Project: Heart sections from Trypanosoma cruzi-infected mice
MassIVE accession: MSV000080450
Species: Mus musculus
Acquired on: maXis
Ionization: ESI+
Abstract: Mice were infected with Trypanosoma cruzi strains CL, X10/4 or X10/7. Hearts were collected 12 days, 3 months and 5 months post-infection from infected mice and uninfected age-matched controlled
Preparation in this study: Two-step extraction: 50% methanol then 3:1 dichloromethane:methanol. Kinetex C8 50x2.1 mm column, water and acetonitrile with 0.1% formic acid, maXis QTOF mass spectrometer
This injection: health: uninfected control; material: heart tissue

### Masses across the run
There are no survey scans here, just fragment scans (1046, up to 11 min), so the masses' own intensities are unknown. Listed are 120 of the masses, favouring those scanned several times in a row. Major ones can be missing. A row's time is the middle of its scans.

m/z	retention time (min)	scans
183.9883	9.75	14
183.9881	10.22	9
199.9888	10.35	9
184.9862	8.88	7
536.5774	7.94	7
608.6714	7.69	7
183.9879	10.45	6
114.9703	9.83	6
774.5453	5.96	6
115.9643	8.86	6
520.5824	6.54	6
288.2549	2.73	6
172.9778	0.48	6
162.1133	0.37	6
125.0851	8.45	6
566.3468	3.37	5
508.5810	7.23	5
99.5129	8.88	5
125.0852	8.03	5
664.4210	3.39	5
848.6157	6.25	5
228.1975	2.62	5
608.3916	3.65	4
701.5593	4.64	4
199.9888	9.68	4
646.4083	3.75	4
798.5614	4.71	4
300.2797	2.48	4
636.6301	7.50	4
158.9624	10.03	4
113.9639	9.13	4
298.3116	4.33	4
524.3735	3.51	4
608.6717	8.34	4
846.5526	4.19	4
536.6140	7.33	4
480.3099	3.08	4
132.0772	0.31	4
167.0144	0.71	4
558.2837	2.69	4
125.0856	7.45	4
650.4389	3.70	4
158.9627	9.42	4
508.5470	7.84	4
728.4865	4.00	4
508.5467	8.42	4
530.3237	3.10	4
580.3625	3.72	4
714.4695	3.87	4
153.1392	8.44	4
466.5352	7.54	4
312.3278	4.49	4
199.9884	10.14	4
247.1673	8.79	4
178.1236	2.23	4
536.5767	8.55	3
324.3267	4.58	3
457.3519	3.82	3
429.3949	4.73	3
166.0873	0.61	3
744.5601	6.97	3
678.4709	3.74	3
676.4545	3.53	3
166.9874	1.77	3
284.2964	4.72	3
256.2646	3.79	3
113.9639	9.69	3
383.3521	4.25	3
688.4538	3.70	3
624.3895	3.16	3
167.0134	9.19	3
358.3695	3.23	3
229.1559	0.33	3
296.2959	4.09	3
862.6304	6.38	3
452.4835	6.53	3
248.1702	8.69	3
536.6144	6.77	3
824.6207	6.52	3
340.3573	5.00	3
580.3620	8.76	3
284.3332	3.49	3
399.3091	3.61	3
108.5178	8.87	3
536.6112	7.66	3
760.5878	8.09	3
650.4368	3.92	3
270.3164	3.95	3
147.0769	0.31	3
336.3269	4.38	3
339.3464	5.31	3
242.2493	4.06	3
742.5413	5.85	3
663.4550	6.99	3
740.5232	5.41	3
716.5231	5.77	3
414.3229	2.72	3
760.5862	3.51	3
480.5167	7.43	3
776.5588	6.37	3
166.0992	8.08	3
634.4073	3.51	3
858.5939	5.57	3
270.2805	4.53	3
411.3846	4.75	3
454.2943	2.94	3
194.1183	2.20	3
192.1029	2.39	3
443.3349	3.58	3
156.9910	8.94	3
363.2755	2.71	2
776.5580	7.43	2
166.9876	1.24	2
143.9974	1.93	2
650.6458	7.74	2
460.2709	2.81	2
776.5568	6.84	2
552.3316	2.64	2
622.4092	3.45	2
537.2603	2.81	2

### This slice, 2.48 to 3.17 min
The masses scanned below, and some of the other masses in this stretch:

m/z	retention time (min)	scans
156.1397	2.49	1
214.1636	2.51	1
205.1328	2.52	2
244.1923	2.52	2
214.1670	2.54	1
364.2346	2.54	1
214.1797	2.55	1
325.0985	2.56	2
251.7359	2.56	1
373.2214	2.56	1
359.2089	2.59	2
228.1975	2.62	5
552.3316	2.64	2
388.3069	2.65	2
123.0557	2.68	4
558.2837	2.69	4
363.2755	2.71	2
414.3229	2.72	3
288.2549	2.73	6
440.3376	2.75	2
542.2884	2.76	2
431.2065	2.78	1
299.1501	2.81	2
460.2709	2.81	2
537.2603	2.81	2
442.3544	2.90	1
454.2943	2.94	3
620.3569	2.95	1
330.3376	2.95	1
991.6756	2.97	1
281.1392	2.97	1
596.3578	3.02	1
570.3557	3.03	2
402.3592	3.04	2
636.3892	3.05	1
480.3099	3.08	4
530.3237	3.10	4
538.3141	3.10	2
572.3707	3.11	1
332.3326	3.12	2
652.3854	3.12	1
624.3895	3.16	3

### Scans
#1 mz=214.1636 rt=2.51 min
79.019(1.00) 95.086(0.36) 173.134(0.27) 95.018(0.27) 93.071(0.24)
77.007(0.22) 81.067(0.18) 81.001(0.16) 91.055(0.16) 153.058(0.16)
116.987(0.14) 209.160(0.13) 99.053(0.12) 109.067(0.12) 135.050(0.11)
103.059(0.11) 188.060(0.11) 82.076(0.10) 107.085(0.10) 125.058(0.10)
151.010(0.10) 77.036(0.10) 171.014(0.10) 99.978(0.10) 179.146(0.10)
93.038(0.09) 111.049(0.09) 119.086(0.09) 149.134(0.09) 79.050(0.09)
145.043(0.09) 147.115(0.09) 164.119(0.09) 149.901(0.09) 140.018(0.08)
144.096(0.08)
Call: Small ions: 95.086 C7H11+.

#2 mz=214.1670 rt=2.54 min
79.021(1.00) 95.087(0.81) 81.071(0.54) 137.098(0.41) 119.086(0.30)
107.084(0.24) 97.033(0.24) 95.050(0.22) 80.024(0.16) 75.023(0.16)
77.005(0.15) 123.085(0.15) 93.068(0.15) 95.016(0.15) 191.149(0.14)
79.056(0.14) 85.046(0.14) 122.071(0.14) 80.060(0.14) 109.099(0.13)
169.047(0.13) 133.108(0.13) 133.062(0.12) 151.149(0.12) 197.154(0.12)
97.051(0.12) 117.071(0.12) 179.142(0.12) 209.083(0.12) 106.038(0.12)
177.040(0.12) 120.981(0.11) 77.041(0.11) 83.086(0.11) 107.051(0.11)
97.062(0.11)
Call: Unknown.

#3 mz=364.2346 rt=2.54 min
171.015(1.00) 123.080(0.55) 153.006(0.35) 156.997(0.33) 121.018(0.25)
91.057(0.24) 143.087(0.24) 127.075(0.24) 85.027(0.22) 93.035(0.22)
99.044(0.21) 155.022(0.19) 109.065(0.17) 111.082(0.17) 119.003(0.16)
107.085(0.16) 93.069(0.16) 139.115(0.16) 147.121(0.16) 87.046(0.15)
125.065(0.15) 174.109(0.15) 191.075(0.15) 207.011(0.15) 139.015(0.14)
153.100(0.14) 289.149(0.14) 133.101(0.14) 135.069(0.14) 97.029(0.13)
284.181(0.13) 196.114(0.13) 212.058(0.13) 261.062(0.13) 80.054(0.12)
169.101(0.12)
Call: Small ions: 143.087 C11H11+, 133.101 C10H13+, 97.029 C5H5O2+.

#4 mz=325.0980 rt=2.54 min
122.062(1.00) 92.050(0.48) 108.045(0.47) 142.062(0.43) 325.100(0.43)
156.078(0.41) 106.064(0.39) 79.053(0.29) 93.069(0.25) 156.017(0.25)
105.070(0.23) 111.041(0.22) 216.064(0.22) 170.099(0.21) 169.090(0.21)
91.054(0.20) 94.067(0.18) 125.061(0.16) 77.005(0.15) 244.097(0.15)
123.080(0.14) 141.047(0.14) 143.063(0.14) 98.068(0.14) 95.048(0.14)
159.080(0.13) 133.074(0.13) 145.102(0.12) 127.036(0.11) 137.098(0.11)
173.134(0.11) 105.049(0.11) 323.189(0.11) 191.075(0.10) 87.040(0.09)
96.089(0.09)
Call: Ion C13H17N4O4S+, likely [M+H]+ of C13H16N4O4S; structure open. A better scan would help confirm this. (p = 0.75).
Candidates for C13H16N4O4S [M+H]+, with the chance of each:
- 0.15 CCOc1ncnc(NS(=O)(=O)c2ccc(N)cc2)c1OC
- 0.85 not listed

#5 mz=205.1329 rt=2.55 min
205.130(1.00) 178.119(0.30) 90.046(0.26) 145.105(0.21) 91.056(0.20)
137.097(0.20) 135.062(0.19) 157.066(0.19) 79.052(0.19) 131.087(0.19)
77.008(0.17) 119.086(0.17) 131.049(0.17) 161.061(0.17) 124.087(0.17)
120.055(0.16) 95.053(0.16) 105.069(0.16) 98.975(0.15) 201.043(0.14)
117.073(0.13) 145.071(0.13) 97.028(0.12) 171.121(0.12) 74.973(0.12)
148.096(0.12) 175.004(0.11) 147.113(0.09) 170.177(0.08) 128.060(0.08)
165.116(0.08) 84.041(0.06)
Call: Small ions: 137.097 C9H13O+, 119.086 C9H11+.

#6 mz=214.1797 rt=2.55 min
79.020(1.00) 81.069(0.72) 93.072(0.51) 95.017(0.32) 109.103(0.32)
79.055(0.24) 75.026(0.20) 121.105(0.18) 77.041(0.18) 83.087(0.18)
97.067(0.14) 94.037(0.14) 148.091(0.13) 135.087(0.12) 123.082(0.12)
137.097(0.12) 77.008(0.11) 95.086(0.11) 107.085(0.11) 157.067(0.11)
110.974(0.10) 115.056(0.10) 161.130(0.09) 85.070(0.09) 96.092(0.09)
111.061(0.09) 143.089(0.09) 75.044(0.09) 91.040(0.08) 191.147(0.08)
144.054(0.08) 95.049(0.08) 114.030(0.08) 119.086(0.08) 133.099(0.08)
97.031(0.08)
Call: Tentative composition C12H24NO2+. Some main peaks are unassigned, so the spectrum may be mixed.

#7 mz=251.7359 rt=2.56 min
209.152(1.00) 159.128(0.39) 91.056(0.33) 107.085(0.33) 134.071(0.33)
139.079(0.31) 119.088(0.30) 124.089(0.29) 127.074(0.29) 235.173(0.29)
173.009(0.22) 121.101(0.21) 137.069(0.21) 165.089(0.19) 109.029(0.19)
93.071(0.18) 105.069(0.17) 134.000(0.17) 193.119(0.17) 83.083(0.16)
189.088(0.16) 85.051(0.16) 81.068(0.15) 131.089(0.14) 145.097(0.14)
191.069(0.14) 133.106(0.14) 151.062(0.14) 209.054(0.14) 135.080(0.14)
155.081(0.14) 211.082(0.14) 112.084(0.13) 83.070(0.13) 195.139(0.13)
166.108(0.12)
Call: Unknown.

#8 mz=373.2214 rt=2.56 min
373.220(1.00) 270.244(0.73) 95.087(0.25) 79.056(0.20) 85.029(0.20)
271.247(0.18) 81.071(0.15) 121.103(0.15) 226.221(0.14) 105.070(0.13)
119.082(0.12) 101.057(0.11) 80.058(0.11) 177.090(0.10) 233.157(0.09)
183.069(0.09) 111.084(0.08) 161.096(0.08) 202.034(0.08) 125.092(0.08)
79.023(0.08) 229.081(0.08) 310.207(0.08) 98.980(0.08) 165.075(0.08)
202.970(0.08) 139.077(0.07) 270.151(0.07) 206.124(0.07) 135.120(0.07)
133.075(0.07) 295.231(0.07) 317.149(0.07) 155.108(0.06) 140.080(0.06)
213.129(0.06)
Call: Tentative composition C19H33O7+. A better scan would help confirm this.

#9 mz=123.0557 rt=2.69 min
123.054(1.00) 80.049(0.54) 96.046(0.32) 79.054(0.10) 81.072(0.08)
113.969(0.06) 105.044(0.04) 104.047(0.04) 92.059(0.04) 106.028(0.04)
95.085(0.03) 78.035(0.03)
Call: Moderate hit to Nicotinamide, O=C(N)c1cccnc1; C6H6N2O as [M+H]+. The formula is firmer than the structure. Alternative with the same formula: Isonicotinamide (NC(=O)c1ccncc1). Compound class: Organoheterocyclic compounds > Pyridines and derivatives.

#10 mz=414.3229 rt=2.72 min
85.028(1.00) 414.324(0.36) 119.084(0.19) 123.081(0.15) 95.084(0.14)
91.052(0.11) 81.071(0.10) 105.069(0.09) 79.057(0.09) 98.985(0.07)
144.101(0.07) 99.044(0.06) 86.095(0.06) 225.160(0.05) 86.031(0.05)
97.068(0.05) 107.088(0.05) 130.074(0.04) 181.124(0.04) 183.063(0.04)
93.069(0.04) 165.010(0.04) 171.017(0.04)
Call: acylcarnitine; CAR 16:1;O; C23H43NO5; [M+H]+. Only the carbons, unsaturation and extra oxygens of the chain are known.

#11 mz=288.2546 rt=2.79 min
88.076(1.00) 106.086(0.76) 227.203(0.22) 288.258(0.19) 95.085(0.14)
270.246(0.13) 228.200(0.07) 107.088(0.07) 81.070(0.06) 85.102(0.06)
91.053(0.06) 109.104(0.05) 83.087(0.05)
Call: Tentative: Lauryl diethanolamide (C16H33NO3, [M+H]+), CCCCCCCCCCCC(=O)N(CCO)CCO, or a close isomer. The spectrum does not place double bonds or branches.

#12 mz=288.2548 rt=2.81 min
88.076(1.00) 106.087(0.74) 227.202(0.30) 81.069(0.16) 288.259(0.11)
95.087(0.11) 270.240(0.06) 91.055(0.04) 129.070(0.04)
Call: Level 3: C16H33NO3 | [M+H]+ | Lauryl diethanolamide or isomer | CCCCCCCCCCCC(=O)N(CCO)CCO Branching and double-bond position are not determined by this spectrum. (Lipids and lipid-like molecules > Fatty Acyls)

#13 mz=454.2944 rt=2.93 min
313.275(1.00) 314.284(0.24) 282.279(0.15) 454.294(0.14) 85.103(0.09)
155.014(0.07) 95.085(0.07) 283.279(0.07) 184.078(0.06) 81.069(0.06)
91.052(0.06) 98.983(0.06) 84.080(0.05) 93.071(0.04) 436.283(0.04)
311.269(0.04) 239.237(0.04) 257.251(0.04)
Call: The ion is C21H45NO7P+. (p = 1.00)

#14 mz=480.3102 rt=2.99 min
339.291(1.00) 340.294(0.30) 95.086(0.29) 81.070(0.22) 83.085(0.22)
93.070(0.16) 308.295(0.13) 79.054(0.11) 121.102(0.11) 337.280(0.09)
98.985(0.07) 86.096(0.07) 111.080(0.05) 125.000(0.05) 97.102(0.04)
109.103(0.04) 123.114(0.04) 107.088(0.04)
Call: Level 3: LPE 18:1 | C23H46NO7P | [M+H]+. The chain is known only by its carbons and double bonds.

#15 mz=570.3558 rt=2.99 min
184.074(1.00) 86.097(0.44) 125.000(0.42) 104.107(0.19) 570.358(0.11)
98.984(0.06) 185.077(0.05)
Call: Fragments are those of a lysophosphatidylcholine. Mass fits LPC 22:5, C30H52NO7P, as [M+H]+.

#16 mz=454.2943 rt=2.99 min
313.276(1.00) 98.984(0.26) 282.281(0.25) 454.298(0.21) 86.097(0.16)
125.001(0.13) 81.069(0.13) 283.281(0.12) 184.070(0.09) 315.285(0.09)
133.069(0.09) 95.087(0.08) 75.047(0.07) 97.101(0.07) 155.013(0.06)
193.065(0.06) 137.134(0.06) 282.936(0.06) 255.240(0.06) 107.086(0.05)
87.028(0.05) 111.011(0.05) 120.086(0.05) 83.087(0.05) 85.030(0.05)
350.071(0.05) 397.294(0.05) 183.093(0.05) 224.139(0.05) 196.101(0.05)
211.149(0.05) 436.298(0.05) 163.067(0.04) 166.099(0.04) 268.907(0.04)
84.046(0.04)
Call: The ion is C21H45NO7P+. (p = 0.96) Likely class: Glycerophospholipids.

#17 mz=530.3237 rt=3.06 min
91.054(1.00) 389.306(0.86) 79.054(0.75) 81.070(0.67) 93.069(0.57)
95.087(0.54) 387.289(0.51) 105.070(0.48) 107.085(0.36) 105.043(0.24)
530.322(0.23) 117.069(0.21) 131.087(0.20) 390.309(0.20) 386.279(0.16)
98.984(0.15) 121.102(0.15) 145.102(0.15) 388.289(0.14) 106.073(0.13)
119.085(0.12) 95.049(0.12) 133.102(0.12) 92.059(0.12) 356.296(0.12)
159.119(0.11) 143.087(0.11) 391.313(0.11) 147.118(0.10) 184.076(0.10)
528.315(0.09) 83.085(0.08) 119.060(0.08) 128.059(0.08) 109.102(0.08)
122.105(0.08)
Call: The ion is C27H49NO7P+. (p = 0.99) Likely class: Glycerophospholipids.

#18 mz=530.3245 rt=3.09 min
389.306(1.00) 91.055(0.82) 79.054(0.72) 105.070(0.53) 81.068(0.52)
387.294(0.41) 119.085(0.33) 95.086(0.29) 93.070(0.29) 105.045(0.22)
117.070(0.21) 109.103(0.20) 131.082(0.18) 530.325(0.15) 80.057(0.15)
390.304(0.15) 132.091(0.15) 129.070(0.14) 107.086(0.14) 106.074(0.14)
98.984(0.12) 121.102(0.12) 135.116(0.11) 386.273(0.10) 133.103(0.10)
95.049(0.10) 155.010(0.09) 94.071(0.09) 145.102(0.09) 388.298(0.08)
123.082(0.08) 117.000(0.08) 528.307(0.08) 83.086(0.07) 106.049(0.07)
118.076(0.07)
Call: Lipid: LPE 22:4 (C27H48NO7P, [M+H]+).

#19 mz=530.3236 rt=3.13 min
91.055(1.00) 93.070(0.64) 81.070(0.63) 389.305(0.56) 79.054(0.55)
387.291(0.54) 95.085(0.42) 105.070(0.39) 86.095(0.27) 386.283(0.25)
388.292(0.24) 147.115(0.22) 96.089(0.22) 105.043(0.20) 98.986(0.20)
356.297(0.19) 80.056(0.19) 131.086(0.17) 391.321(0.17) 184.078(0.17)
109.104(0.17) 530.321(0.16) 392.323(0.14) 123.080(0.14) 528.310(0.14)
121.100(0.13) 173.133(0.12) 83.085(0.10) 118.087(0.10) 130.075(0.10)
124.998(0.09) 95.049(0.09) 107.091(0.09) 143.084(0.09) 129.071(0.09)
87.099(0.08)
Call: The ion is C27H49NO7P+. (p = 0.99) Likely class: Glycerophospholipids.

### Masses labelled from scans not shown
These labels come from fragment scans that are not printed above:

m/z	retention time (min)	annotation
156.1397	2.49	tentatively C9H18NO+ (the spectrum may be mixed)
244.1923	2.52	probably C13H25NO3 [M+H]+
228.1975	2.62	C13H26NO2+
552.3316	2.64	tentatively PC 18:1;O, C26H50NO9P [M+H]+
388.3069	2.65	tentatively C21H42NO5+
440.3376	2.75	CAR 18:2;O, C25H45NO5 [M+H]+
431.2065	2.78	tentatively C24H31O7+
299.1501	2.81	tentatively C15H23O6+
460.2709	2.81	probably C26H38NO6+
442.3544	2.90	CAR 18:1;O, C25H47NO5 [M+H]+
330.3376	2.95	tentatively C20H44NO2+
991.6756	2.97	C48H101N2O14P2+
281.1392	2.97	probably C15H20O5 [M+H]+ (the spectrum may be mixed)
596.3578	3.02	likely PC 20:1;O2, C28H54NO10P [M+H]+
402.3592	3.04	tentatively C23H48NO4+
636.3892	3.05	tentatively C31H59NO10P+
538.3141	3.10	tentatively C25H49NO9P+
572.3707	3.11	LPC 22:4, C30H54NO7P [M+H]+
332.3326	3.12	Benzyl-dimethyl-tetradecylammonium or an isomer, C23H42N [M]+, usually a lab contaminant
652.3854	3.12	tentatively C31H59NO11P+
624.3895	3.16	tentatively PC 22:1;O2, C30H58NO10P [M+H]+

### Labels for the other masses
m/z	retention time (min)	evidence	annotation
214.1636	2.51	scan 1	no label
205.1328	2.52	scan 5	no label
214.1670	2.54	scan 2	no label
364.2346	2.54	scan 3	no label
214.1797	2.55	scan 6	tentatively C12H24NO2+ (the spectrum may be mixed)
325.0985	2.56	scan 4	probably C13H16N4O4S [M+H]+
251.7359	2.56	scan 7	no label
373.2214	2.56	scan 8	tentatively C19H33O7+
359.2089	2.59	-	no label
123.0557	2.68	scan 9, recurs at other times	tentatively Nicotinamide or an isomer, C6H6N2O [M+H]+ (perhaps background, or a peak's tail)
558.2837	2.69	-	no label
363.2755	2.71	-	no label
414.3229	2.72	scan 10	CAR 16:1;O, C23H43NO5 [M+H]+
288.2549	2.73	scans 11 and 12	tentatively Lauryl diethanolamide or an isomer, C16H33NO3 [M+H]+, usually a lab contaminant
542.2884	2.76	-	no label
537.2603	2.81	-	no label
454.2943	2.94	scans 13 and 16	C21H45NO7P+
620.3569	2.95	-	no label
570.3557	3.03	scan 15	LPC 22:5, C30H52NO7P [M+H]+
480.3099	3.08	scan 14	LPE 18:1, C23H46NO7P [M+H]+
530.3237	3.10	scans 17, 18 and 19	LPE 22:4, C27H48NO7P [M+H]+